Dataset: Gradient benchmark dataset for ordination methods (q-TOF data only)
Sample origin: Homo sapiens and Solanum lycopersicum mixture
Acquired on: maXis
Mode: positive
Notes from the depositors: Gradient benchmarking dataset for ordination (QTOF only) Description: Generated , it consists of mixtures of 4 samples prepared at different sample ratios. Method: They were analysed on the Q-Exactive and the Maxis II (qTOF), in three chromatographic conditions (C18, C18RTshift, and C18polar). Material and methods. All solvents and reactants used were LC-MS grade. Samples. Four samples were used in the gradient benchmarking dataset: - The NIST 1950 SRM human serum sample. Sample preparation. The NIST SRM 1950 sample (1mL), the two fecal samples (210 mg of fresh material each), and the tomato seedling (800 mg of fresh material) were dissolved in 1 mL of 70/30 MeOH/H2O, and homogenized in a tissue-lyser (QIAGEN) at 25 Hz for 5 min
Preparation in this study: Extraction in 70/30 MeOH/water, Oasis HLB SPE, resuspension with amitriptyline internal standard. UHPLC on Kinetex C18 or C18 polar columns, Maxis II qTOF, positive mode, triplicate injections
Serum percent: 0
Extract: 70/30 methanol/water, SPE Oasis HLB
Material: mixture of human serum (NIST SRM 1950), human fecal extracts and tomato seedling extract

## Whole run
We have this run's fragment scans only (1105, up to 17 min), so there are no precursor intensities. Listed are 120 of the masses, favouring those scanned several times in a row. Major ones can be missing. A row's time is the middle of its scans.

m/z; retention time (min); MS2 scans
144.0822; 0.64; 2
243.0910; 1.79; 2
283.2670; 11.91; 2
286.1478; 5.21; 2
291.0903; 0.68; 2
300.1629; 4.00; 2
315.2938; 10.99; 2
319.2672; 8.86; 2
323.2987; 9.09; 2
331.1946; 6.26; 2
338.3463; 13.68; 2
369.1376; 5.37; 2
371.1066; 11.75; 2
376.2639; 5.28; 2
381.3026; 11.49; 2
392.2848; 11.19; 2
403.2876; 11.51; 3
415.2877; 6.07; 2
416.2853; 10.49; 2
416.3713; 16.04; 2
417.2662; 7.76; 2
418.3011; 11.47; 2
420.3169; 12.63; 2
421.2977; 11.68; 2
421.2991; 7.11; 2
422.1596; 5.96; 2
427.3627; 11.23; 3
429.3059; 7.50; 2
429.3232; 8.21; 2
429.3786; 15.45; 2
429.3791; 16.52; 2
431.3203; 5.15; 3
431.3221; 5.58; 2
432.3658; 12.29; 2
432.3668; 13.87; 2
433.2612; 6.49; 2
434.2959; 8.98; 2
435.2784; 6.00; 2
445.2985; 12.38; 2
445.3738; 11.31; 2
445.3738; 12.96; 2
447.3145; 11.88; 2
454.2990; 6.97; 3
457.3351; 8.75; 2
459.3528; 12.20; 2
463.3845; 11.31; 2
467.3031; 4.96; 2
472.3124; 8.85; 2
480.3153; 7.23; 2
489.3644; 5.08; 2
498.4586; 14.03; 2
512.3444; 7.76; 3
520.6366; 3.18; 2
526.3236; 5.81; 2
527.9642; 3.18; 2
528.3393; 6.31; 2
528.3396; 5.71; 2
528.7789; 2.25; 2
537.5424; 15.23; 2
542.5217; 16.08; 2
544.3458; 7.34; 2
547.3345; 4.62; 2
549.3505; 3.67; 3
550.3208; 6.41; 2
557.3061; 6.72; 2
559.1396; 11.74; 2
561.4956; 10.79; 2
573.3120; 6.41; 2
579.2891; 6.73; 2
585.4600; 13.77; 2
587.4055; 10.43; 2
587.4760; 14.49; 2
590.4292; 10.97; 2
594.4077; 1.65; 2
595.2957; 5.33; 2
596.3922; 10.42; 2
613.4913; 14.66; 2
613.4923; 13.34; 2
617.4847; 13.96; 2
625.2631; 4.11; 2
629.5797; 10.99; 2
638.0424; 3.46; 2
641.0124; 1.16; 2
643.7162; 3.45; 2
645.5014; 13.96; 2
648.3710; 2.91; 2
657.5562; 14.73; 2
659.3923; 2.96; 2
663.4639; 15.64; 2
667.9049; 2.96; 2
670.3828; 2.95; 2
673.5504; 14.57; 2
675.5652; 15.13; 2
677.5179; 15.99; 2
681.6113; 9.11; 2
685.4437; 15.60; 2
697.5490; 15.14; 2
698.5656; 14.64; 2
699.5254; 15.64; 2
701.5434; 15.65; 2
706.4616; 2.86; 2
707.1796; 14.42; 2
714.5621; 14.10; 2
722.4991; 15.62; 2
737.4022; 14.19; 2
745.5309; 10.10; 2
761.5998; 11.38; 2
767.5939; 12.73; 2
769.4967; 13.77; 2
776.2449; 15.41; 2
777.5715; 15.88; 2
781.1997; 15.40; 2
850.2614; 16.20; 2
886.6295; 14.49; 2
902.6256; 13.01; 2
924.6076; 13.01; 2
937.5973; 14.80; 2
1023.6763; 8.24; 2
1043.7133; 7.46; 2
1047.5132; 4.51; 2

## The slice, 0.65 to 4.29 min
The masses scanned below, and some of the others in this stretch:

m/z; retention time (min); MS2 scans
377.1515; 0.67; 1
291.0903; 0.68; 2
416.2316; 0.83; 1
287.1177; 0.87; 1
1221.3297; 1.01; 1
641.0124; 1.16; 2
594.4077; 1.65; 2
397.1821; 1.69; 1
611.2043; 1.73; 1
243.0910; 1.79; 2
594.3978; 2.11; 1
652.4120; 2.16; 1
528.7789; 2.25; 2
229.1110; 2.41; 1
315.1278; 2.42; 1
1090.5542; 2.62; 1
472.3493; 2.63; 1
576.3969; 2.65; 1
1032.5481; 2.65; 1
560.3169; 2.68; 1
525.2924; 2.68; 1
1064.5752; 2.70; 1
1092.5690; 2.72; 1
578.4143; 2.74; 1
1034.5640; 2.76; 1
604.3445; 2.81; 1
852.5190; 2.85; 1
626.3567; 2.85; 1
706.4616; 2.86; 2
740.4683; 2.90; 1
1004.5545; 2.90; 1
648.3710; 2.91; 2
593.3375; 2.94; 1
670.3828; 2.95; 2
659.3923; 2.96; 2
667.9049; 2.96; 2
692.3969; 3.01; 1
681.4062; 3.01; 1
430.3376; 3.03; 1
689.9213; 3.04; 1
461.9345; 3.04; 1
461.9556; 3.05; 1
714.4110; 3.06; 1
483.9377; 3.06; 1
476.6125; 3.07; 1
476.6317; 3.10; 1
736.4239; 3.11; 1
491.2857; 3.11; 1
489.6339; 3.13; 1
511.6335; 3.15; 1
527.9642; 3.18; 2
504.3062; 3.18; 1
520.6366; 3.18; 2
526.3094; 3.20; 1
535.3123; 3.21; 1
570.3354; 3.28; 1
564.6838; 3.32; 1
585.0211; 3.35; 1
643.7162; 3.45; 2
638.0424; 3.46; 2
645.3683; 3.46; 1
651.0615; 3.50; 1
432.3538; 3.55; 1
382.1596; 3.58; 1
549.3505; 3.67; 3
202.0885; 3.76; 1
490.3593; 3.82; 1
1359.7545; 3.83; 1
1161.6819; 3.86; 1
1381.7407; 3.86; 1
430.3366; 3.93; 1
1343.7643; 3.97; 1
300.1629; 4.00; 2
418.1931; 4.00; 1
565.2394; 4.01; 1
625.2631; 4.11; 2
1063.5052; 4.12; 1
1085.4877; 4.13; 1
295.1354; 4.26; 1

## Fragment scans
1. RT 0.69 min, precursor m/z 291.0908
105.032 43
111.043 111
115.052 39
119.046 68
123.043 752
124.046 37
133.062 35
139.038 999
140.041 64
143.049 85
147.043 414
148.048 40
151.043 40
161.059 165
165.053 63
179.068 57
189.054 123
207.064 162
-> [M+H]+ of C15H14O6, probably epicatechin, Oc1cc(O)c2c(c1)OC(c1ccc(O)c(O)c1)C(O)C2. Confidence 0.81.
Chance of each structure for C15H14O6 [M+H]+: epicatechin, Oc1cc(O)c2c(c1)OC(c1ccc(O)c(O)c1)C(O)C2: 0.81; none of these: 0.19
Peaks: 207.064 = C11H11O4+ loss of C4H4O2; 189.054 = C11H9O3+; 165.053 = C9H9O3+; 161.059 = C10H9O2+; 147.043 = C9H7O2+; 143.049 = C10H7O+; 139.038 = C7H7O3+; 123.043 = C7H7O2+; 111.043 = C6H7O2+ from *c1ccc(O)c(O)c1; 105.032 = C7H5O+

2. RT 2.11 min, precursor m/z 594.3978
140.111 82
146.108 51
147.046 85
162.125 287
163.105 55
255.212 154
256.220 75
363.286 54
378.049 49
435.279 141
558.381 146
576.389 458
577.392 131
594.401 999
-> C33H56NO8+; most likely C33H55NO8 as [M+H]+. No structure assigned. Confidence 0.89.
Peaks: 594.401 = precursor; 576.389 = C33H54NO7+ loss of H2O; 558.381 = C33H52NO6+ loss of 2 H2O; 363.286 = C23H39O3+; 255.212 = C19H27+

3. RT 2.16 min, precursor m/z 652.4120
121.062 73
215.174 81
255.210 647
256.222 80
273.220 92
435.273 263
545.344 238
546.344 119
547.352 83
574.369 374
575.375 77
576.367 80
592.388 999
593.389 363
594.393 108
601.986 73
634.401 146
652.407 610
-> C35H58NO10+; most likely C35H57NO10 as [M+H]+. No structure assigned. Confidence 0.83.
Chance of each structure for C35H57NO10 [M+H]+: CC(=O)OC1CC(CO)CNC12OC1CC3C4CCC5CC(OC6OC(CO)C(O)C(O)C6O)CCC5(C)C4CCC3(C)C1C2C (in silico): 0.21; none of these: 0.79
Peaks: 652.407 = precursor; 634.401 = C35H56NO9+ loss of H2O; 592.388 = C33H54NO8+ loss of C2H4O2; 574.369 = C33H52NO7+ loss of C2H6O3; 547.352 = C28H51O10+; 545.344 = C32H49O7+; 435.273 = C25H39O6+; 273.220 = C19H29O+; 255.210 = C19H27+

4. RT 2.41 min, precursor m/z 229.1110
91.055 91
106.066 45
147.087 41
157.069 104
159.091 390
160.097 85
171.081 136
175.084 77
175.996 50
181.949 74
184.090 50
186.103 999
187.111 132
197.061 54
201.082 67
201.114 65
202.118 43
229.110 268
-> C12H13N4O+; most likely C12H12N4O as [M+H]+. No structure assigned. Confidence 0.90.
Peaks: 229.110 = precursor; 201.114 = C11H13N4+ loss of CO; 186.103 = C11H12N3+ loss of HNCO; 159.091 = C10H11N2+ loss of C2H2N2O; 106.066 = C7H8N+; 91.055 = C7H7+

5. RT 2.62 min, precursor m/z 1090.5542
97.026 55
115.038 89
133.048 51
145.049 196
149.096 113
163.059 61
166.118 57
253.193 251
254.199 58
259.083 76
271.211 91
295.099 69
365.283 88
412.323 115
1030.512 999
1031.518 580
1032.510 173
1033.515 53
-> C52H84NO23+; most likely C52H83NO23 as [M+H]+. No structure assigned. Confidence 0.80.
Chance of each structure for C52H83NO23 [M+H]+: CC(=O)OC1CC(C)CNC12OC1CC3C4CC=C5CC(OC6OC(CO)C(OC7OC(CO)C(O)C(OC8OCC(O)C(O)C8O)C7OC7OC(CO)C(O)C(O)C7O)C(O)C6O)CCC5(C)C4CCC3(C)C1C2C (in silico): 0.20; none of these: 0.80
Peaks: 1032.510 = C49H78NO22+ loss of C3H6O; 1030.512 = C50H80NO21+ loss of C2H4O2; 412.323 = C27H42NO2+; 365.283 = C26H37O+; 253.193 = C19H25+; 163.059 = C6H11O5+; 149.096 = C10H13O+; 145.049 = C6H9O4+; 133.048 = C5H9O4+; 115.038 = C5H7O3+

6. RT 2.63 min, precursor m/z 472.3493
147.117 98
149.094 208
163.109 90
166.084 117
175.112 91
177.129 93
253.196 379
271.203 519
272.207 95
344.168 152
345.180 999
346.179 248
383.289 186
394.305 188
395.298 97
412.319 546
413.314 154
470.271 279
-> Ion formula probably C29H46NO4+.

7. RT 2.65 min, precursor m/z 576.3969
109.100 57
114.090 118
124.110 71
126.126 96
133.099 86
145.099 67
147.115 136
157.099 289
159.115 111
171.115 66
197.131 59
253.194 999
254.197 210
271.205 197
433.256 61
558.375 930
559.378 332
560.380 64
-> Tentatively 3beta-{O-glucopyranosyloxy}-22alphaN-spirosol-5-ene, CC1CCC2(NC1)OC1CC3C4CC=C5CC(OC6OC(CO)C(O)C(O)C6O)CCC5(C)C4CCC3(C)C1C2C or a related isomer (C33H53NO7, [M+H]+). Confidence 0.57. Class: Steroids and steroid derivatives.
Peaks: 558.375 = C33H52NO6+ loss of H2O; 433.256 = C25H37O6+; 271.205 = C19H27O+; 253.194 = C19H25+; 197.131 = C15H17+; 171.115 = C13H15+; 159.115 = C12H15+; 157.099 = C12H13+; 147.115 = C11H15+; 133.099 = C10H13+; 126.126 = C8H16N+; 114.090 = C6H12NO+; 109.100 = C8H13+

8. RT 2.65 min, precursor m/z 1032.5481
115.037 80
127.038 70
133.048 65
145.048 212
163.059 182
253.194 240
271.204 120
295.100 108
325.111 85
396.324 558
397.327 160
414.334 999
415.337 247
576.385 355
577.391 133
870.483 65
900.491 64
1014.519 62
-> C50H82NO21+; most likely C50H81NO21 as [M+H]+. No structure assigned. Confidence 0.91. Class: Steroids and steroid derivatives.
Chance of each structure for C50H81NO21 [M+H]+: Dehydrotomatine, CC1CCC2(NC1)OC1CC3C4CC=C5CC(OC6OC(CO)C(OC7OC(CO)C(O)C(OC8OCC(O)C(O)C8O)C7OC7OC(CO)C(O)C(O)C7O)C(O)C6O)CCC5(C)C4CCC3(C)C1C2C: 0.29; CC1CCC2(C)C(=NC1)OC1CC3C4CCC5CC(OC6OC(CO)C(OC7OC(CO)C(O)C(OC8OCC(O)C(O)C8O)C7OC7OC(CO)C(O)C(O)C7O)C(O)C6O)CCC5(C)C4CCC3(C)C12: 0.09; CC1CC(O)C2C(C)C3C(CC4C5CC=C6CC(OC7OC(CO)C(OC8OC(CO)C(O)C(OC9OCC(O)C(O)C9O)C8OC8OC(CO)C(O)C(O)C8O)C(O)C7O)CCC6(C)C5CCC43C)N2C1: 0.06; none of these: 0.56
Peaks: 1014.519 = C50H80NO20+ loss of H2O; 900.491 = C45H74NO17+; 870.483 = C44H72NO16+; 576.385 = C33H54NO7+; 414.334 = C27H44NO2+; 396.324 = C27H42NO+; 325.111 = C12H21O10+; 295.100 = C11H19O9+; 271.204 = C19H27O+; 253.194 = C19H25+; 163.059 = C6H11O5+; 145.048 = C6H9O4+; 133.048 = C5H9O4+; 127.038 = C6H7O3+; 115.037 = C5H7O3+

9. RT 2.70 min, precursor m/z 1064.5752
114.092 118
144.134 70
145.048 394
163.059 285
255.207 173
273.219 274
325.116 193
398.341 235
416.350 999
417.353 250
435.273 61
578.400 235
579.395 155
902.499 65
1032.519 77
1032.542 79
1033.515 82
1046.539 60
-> Ion formula probably C51H86NO22+. Confidence 0.62.
Chance of each structure: CC1CCC2(NC1)OC1CC3C4CCC5CC(OC6OC(CO)C(OC7OC(CO)C(O)C(OC8OC(CO)C(O)C(O)C8O)C7OC7OC(CO)C(O)C(O)C7O)C(O)C6O)CCC5(C)C4CCC3(C)C1C2C as [M+H]+: 0.15; CC1CCC2(NC1)OC1CC3C4CCC5CC(OC6OC(CO)C(OC7OC(CO)C(O)C(OC8OC(CO)C(O)C(O)C8OC8OC(CO)C(O)C(O)C8O)C7O)C(O)C6O)CCC5(C)C4CCC3(C)C1C2C as [M+H]+: 0.06; Graecunin E, CC1CCC2(OC1)OC1CC3C4CC=C5CC(OC6OC(COC7OC(C)C(O)C(O)C7OC7OC(CO)C(OC8OC(CO)C(O)C(O)C8O)C(O)C7O)C(O)C(O)C6O)CCC5(C)C4CCC3(C)C1C2C as [M+NH4]+: 0.03; none of these: 0.76
Peaks: 1033.515 = C50H81O22+ loss of CH5N; 1032.542 = C50H82NO21+ loss of CH4O; 435.273 = C25H39O6+; 416.350 = C27H46NO2+; 398.341 = C27H44NO+; 273.219 = C19H29O+; 163.059 = C6H11O5+; 145.048 = C6H9O4+; 114.092 = C6H12NO+

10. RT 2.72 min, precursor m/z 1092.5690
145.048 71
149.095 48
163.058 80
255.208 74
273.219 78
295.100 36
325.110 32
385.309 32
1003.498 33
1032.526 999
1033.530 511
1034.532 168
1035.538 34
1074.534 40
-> Ion formula probably C52H86NO23+. Confidence 0.53.
Chance of each structure for C52H85NO23 [M+H]+: CC(=O)OC1CC(C)CNC12OC1CC3C4CCC5CC(OC6OC(CO)C(OC7OC(CO)C(O)C(OC8OCC(O)C(O)C8O)C7OC7OC(CO)C(O)C(O)C7O)C(O)C6O)CCC5(C)C4CCC3(C)C1C2C: 0.40; none of these: 0.60
Peaks: 1033.530 = C50H81O22+ loss of C2H5NO; 1032.526 = C50H82NO21+ loss of C2H4O2; 273.219 = C19H29O+; 255.208 = C19H27+; 163.058 = C6H11O5+; 149.095 = C10H13O+; 145.048 = C6H9O4+

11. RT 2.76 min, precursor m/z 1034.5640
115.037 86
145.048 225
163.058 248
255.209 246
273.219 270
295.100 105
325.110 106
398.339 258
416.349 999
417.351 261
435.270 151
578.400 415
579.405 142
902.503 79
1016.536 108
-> Likely Tomatine, CC1CCC2(NC1)OC1CC3C4CCC5CC(OC6OC(CO)C(OC7OC(CO)C(O)C(OC8OCC(O)C(O)C8O)C7OC7OC(CO)C(O)C(O)C7O)C(O)C6O)CCC5(C)C4CCC3(C)C1C2C or a close isomer (C50H83NO21, [M+H]+). Confidence 0.89. Class: Steroids and steroid derivatives.
Peaks: 1016.536 = C50H82NO20+ loss of H2O; 578.400 = C33H56NO7+; 295.100 = C11H19O9+; 273.219 = C19H29O+; 255.209 = C19H27+; 163.058 = C6H11O5+; 145.048 = C6H9O4+; 115.037 = C5H7O3+

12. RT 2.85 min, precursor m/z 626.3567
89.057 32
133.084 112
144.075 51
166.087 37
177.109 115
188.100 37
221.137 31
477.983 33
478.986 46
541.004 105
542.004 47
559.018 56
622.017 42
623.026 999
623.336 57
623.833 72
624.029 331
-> Ion formula probably C30H53NNaO11+. Another ion of the same compound would help confirm this.

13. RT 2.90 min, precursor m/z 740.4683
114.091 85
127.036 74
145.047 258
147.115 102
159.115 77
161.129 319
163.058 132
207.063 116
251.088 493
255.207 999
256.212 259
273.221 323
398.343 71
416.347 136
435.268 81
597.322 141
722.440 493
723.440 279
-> C39H66NO12+; most likely C39H65NO12 as [M+H]+. No structure assigned.

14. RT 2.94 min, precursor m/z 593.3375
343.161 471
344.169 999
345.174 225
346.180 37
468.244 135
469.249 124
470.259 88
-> C33H45N4O6+; most likely C33H44N4O6 as [M+H]+. No structure assigned. Confidence 0.73. Class: Tetrapyrroles and derivatives.
Chance of each structure for C33H44N4O6 [M+H]+: CCC1=C(C)C(Cc2[nH]c(C=C3N=C(CC4NC(=O)C(C)C4CC)C(C)=C3CCC(=O)O)c(CCC(=O)O)c2C)NC1=O (in silico): 0.16; none of these: 0.84
Peaks: 470.259 = C27H36NO6+; 468.244 = C26H34N3O5+

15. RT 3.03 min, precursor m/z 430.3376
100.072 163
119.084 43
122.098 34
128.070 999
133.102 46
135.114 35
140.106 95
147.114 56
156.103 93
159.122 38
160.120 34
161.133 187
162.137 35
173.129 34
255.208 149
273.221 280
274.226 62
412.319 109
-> C27H44NO3+; most likely C27H43NO3 as [M+H]+. No structure assigned. Confidence 0.89.
Peaks: 412.319 = C27H42NO2+ loss of H2O; 273.221 = C19H29O+; 255.208 = C19H27+; 161.133 = C12H17+; 156.103 = C8H14NO2+; 140.106 = C8H14NO+; 133.102 = C10H13+; 128.070 = C6H10NO2+; 119.084 = C9H11+

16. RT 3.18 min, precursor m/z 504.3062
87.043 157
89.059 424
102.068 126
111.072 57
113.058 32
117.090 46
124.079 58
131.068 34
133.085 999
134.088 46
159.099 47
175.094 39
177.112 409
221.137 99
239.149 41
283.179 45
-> C21H46NO12+; most likely C21H42O12 as [M+NH4]+. No structure assigned. Confidence 0.85.
Chance of each structure for C21H42O12 [M+NH4]+: COC(=O)COCCOCCOCCOCCOCCOCCOCCOCCOCCO: 0.28; O=C(O)CCOCCOCCOCCOCCOCCOCCOCCOCCOCCO: 0.23; none of these: 0.49
Peaks: 239.149 = C10H23O6+; 221.137 = C10H21O5+; 177.112 = C8H17O4+; 133.085 = C6H13O3+; 117.090 = C6H13O2+; 89.059 = C4H9O2+; 87.043 = C4H7O2+

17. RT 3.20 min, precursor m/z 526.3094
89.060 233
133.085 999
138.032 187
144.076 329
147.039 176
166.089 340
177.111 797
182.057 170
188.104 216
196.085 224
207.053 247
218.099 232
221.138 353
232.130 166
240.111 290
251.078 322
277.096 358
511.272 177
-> C29H45NNaO6+; most likely C29H45NO6 as [M+Na]+. No structure assigned. Another ion of the same compound would help confirm this. Confidence 0.77.
Peaks: 232.130 = C12H19NNaO2+; 188.104 = C10H15NNaO+; 182.057 = C10H9NNaO+

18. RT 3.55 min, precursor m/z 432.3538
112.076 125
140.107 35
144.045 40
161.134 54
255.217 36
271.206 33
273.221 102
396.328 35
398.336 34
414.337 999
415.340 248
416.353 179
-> Tentatively CC1CNC2C(C)C3C(CC4C5CCC6CC(O)CCC6(C)C5CCC43C)OC2(O)C1 or a related isomer (C27H45NO3, [M+H]+). Confidence 0.50. Class: Steroids and steroid derivatives.
Chance of each structure for C27H45NO3 [M+H]+: CC1CNC2C(C)C3C(CC4C5CCC6CC(O)CCC6(C)C5CCC43C)OC2(O)C1: 0.23; CC1CNC2(CC1O)OC1CC3C4CCC5CC(O)CCC5(C)C4CCC3(C)C1C2C: 0.06; Peimine, CC1CCC2N(C1)CC1C3CC4C(CC(O)C5CC(O)CCC54C)C3CCC1C2(C)O: 0.03; none of these: 0.68
Peaks: 414.337 = C27H44NO2+ loss of H2O; 273.221 = C19H29O+; 161.134 = C12H17+; 144.045 = C9H6NO+; 112.076 = C6H10NO+

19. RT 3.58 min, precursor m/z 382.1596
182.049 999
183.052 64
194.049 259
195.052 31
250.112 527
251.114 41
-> [M+H]+ of C16H23N5O4S, probably CSc1nc(NCC=C(C)C)c2ncn(C3OC(CO)C(O)C3O)c2n1. Confidence 0.74. Class: Purine nucleosides.
Chance of each structure for C16H23N5O4S [M+H]+: CSc1nc(NCC=C(C)C)c2ncn(C3OC(CO)C(O)C3O)c2n1: 0.74; none of these: 0.26
Peaks: 250.112 = C11H16N5S+ from *n1cnc2c(NCC=C(C)C)nc(SC)nc21

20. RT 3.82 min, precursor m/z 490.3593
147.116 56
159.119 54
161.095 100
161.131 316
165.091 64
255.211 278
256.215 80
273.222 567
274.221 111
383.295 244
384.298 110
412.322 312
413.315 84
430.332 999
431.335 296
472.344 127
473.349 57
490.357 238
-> Ion formula probably C30H49O5+. The selected precursor is its M+1 isotope peak. Confidence 0.68.

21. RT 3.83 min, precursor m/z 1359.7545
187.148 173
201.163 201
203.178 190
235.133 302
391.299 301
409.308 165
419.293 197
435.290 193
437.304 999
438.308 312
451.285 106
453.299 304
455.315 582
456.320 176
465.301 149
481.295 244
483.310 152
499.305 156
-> Likely Coreanoside F1, CC1CCC2(C(=O)OC3OC(CO)C(O)C(O)C3O)CCC3(C)C(=CCC4C5(C)CC(O)C(O)C(C)(C(=O)OC6C(O)CC7(C)C(CCC8(C)C7CC=C7C9C(C(=O)OC%10OC(CO)C(O)C(O)C%10O)(CCC(C)C9(C)O)CCC78C)C6(CO)C(=O)O)C5CCC43C)C2C1(C)O or a close isomer (C72H110O24, [M+H]+). Confidence 0.86.
Chance of each structure for C72H110O24 [M+H]+: Coreanoside F1, CC1CCC2(C(=O)OC3OC(CO)C(O)C(O)C3O)CCC3(C)C(=CCC4C5(C)CC(O)C(O)C(C)(C(=O)OC6C(O)CC7(C)C(CCC8(C)C7CC=C7C9C(C(=O)OC%10OC(CO)C(O)C(O)C%10O)(CCC(C)C9(C)O)CCC78C)C6(CO)C(=O)O)C5CCC43C)C2C1(C)O: 0.19; CC1(C)CCC2(C(=O)OC3OC(CO)C(O)C(O)C3O)CCC3(C)C(=CCC4C5(C)CC(O)C(O)C(C)(C(=O)OC6C(O)CC7(C)C(CCC8(C)C7CC=C7C9C(O)C(C)(C)CCC9(C(=O)OC9OC(CO)C(O)C(O)C9O)CCC78C)C6(CO)C(=O)O)C5CCC43C)C2C1O: 0.07; none of these: 0.74
Peaks: 455.315 = C29H43O4+; 453.299 = C29H41O4+; 437.304 = C29H41O3+; 419.293 = C29H39O2+; 409.308 = C28H41O2+; 391.299 = C28H39O+; 235.133 = C14H19O3+; 203.178 = C15H23+; 201.163 = C15H21+; 187.148 = C14H19+

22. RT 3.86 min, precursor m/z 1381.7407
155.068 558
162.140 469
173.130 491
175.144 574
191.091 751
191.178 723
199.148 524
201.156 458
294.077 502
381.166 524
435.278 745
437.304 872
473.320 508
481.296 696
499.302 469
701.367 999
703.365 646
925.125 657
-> Comes out with scan 21, and the two masses fit one molecule, C72H110O24, as [M+H]+ there and [M+Na]+ here. The ion is then C72H110NaO24+.
Peaks: 435.278 = C25H39O6+; 191.091 = C8H15O5+

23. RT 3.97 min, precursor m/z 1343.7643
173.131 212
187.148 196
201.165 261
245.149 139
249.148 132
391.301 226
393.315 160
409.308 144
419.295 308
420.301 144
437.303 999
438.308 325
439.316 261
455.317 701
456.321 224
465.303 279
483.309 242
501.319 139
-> C72H111O23+; most likely C72H110O23 as [M+H]+. No structure assigned. Confidence 0.79.
Chance of each structure for C72H110O23 [M+H]+: CC1CCC2(C(=O)OC3OC(CO)C(O)C(O)C3O)CCC3(C)C(=CCC4C5(C)CC(O)C(O)C(C)(C(=O)OC6C(O)CC7(C)C(CCC8(C)C7CC=C7C9C(C(=O)OC%10OC(CO)C(O)C(O)C%10O)(CCC(C)C9(C)O)CCC78C)C6(C)C(=O)O)C5CCC43C)C2C1(C)O: 0.18; CC1CCC2(C(=O)OC3OC(CO)C(O)C(O)C3O)CCC3(C)C(=CCC4C5(C)CC(O)C(OC(=O)C6(C)C(O)C(O)CC7(C)C6CCC6(C)C7CC=C7C8C(O)C(C)(C)CCC8(C(=O)OC8OC(CO)C(O)C(O)C8O)CCC76C)C(C)(C(=O)O)C5CCC43C)C2C1(C)O: 0.10; CC1CCC2(C(=O)OC3OC(CO)C(O)C(O)C3O)CCC3(C)C(=CCC4C5(C)CC(O)C(O)C(C)(C(=O)OC6C(O)CC7(C)C(CCC8(C)C7CC=C7C9C(O)C(C)(C)CCC9(C(=O)OC9OC(CO)C(O)C(O)C9O)CCC78C)C6(C)C(=O)O)C5CCC43C)C2C1(C)O: 0.05; none of these: 0.67
Peaks: 439.316 = C29H43O3+; 437.303 = C29H41O3+; 409.308 = C28H41O2+; 393.315 = C28H41O+; 249.148 = C15H21O3+; 201.165 = C15H21+; 187.148 = C14H19+; 173.131 = C13H17+

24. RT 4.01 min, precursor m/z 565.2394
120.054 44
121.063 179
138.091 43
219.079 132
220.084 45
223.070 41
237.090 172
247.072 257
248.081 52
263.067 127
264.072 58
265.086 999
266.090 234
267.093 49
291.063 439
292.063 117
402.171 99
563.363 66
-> Tentatively O=C(C=Cc1ccc2c(c1)C(C(=O)NCCc1ccc(O)cc1)C(c1ccc(O)cc1)O2)NCCc1ccc(O)cc1 (C34H32N2O6, [M+H]+). A better scan would help confirm this. Confidence 0.64.
Chance of each structure for C34H32N2O6 [M+H]+: O=C(C=Cc1ccc2c(c1)C(C(=O)NCCc1ccc(O)cc1)C(c1ccc(O)cc1)O2)NCCc1ccc(O)cc1: 0.64; none of these: 0.36
Peaks: 402.171 = C25H24NO4+; 265.086 = C17H13O3+; 263.067 = C12H11N2O5+; 247.072 = C12H11N2O4+; 237.090 = C16H13O2+; 223.070 = C10H11N2O4+; 219.079 = C16H11O+; 138.091 = C8H12NO+; 121.063 = C8H9O+

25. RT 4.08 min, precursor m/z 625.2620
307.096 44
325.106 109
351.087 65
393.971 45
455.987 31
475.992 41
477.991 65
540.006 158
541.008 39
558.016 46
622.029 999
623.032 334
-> Ion formula probably C36H37N2O8+. Some main peaks are unassigned, so the spectrum may be mixed.

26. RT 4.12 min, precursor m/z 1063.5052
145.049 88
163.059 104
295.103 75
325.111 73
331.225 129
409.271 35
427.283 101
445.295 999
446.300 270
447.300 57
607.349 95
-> C50H79O24+; most likely C50H78O24 as [M+H]+. No structure assigned. Confidence 0.97. Class: Steroids and steroid derivatives.
Peaks: 445.295 = C27H41O5+; 427.283 = C27H39O4+; 331.225 = C21H31O3+; 295.103 = C11H19O9+; 163.059 = C6H11O5+; 145.049 = C6H9O4+

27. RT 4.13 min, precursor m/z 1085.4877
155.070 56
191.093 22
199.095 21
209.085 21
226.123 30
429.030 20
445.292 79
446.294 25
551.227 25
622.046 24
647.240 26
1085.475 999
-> Appears at about the same time as scan 26, and together they fit one molecule, C50H78O24, as [M+H]+ there and [M+Na]+ here. Tentatively CC1CCC2(OC1)OC1CC3C4CC=C5CC(OC6OC(CO)C(OC7OC(CO)C(O)C(OC8OCC(O)C(O)C8O)C7OC7OC(CO)C(O)C(O)C7O)C(O)C6O)C(O)CC5(C)C4CC(=O)C3(C)C1C2C or a related isomer (C50H78O24, [M+Na]+). Confidence 0.51. Class: Steroids and steroid derivatives. Another ion of the same compound would help confirm this.
Peaks: 1085.475 = precursor; 191.093 = C8H15O5+; 155.070 = C8H11O3+

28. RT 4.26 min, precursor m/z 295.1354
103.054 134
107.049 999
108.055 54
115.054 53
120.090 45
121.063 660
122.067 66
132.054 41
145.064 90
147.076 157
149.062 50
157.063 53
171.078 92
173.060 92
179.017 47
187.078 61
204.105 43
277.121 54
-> C19H19O3+; most likely C19H18O3 as [M+H]+. No structure assigned. Confidence 0.72.
Peaks: 277.121 = C19H17O2+ loss of H2O; 173.060 = C11H9O2+; 157.063 = C11H9O+; 145.064 = C10H9O+; 121.063 = C8H9O+; 115.054 = C9H7+; 107.049 = C7H7O+; 103.054 = C8H7+

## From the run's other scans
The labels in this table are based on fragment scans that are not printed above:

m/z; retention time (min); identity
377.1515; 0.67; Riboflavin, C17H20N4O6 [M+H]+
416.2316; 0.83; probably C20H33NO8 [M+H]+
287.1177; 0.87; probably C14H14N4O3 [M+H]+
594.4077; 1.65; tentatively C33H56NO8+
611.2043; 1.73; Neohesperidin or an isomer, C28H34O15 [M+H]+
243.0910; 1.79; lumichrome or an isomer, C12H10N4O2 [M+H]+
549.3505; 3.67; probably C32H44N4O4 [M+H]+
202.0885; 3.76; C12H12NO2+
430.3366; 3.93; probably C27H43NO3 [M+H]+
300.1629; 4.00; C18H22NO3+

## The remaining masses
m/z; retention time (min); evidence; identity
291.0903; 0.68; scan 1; likely epicatechin, C15H14O6 [M+H]+
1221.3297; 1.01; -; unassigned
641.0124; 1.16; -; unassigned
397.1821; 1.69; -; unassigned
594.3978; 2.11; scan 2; probably C33H55NO8 [M+H]+
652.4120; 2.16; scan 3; probably C35H57NO10 [M+H]+
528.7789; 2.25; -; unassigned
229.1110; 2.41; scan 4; probably C12H12N4O [M+H]+
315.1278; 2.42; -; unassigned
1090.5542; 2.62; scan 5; probably C52H83NO23 [M+H]+
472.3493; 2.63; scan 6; tentatively C29H46NO4+
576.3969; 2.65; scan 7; tentatively 3beta-{O-glucopyranosyloxy}-22alphaN-spirosol-5-ene or an isomer, C33H53NO7 [M+H]+
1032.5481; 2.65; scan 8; probably C50H81NO21 [M+H]+
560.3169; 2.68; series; probably an ethoxylated polymer, in a series with steps of C2H4O
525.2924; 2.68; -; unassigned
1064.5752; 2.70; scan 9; tentatively C51H86NO22+
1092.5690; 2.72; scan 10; tentatively C52H86NO23+
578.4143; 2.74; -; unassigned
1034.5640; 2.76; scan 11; likely Tomatine or an isomer, C50H83NO21 [M+H]+
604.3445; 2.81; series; probably an ethoxylated polymer, in a series with steps of C2H4O
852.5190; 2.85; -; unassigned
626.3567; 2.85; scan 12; tentatively C30H53NNaO11+, in a PEG-type series, so probably a contaminant
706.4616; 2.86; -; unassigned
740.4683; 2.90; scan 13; probably C39H65NO12 [M+H]+
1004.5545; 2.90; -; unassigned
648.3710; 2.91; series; probably an ethoxylated polymer, in a series with steps of C2H4O
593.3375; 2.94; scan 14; probably C33H44N4O6 [M+H]+
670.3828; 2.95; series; probably an ethoxylated polymer, in a series with steps of C2H4O
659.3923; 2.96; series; probably an ethoxylated polymer, in a series with steps of C2H4O
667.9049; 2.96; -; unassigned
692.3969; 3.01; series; probably an ethoxylated polymer, in a series with steps of C2H4O
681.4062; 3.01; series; probably an ethoxylated polymer, in a series with steps of C2H4O
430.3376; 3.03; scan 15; probably C27H43NO3 [M+H]+
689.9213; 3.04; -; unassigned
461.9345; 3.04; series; probably an ethoxylated polymer, in a series with steps of C2H4O
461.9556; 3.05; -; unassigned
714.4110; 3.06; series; probably an ethoxylated polymer, in a series with steps of C2H4O
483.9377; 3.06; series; probably an ethoxylated polymer, in a series with steps of C2H4O
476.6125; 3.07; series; probably an ethoxylated polymer, in a series with steps of C2H4O
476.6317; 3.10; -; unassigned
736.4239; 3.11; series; probably an ethoxylated polymer, in a series with steps of C2H4O
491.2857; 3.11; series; probably an ethoxylated polymer, in a series with steps of C2H4O
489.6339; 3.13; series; probably an ethoxylated polymer, in a series with steps of C2H4O
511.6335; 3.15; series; probably an ethoxylated polymer, in a series with steps of C2H4O
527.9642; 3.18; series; probably an ethoxylated polymer, in a series with steps of C2H4O
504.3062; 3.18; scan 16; probably C21H42O12 [M+NH4]+, in a PEG-type series, so probably a contaminant
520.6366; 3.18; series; probably an ethoxylated polymer, in a series with steps of C2H4O
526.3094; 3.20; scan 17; probably C29H45NO6 [M+Na]+, in a PEG-type series, so probably a contaminant
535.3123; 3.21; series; probably an ethoxylated polymer, in a series with steps of C2H4O
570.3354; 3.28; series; probably an ethoxylated polymer, in a series with steps of C2H4O
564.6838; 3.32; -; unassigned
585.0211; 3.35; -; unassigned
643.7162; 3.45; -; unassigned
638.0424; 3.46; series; probably an ethoxylated polymer, in a series with steps of C2H4O
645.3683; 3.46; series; probably an ethoxylated polymer, in a series with steps of C2H4O
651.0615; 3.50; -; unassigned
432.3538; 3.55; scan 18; tentatively CC1CNC2C(C)C3C(CC4C5CCC6CC(O)CCC6(C)C5CCC43C)OC2(O)C1 or an isomer, C27H45NO3 [M+H]+
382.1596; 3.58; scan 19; likely CSc1nc(NCC=C(C)C)c2ncn(C3OC(CO)C(O)C3O)c2n1, C16H23N5O4S [M+H]+
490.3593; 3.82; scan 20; perhaps an isotope peak of C30H49O5+
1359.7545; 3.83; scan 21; likely Coreanoside F1 or an isomer, C72H110O24 [M+H]+
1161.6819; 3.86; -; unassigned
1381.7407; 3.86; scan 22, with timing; probably [M+Na]+ of the molecule that gives 1359.7545 (likely Coreanoside F1 or an isomer)
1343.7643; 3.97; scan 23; probably C72H110O23 [M+H]+
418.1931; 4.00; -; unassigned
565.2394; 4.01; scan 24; tentatively O=C(C=Cc1ccc2c(c1)C(C(=O)NCCc1ccc(O)cc1)C(c1ccc(O)cc1)O2)NCCc1ccc(O)cc1, C34H32N2O6 [M+H]+
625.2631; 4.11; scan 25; tentatively C36H37N2O8+ (the spectrum may be mixed)
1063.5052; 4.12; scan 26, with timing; probably [M+H]+ of the molecule that gives 1085.4877 (C50H78O24)
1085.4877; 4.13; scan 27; tentatively CC1CCC2(OC1)OC1CC3C4CC=C5CC(OC6OC(CO)C(OC7OC(CO)C(O)C(OC8OCC(O)C(O)C8O)C7OC7OC(CO)C(O)C(O)C7O)C(O)C6O)C(O)CC5(C)C4CC(=O)C3(C)C1C2C or an isomer, C50H78O24 [M+Na]+
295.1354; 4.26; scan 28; probably C19H18O3 [M+H]+

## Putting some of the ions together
- At 3.83 min, 2 masses probably come from one molecule, likely Coreanoside F1 or an isomer (C72H110O24): 1359.7545 [M+H]+ and 1381.7407 [M+Na]+.
- At 4.13 min, 2 masses probably come from one molecule, tentatively CC1CCC2(OC1)OC1CC3C4CC=C5CC(OC6OC(CO)C(OC7OC(CO)C(O)C(OC8OCC(O)C(O)C8O)C7OC7OC(CO)C(O)C(O)C7O)C(O)C6O)C(O)CC5(C)C4CC(=O)C3(C)C1C2C or an isomer (C50H78O24): 1085.4877 [M+Na]+ and 1063.5052 [M+H]+.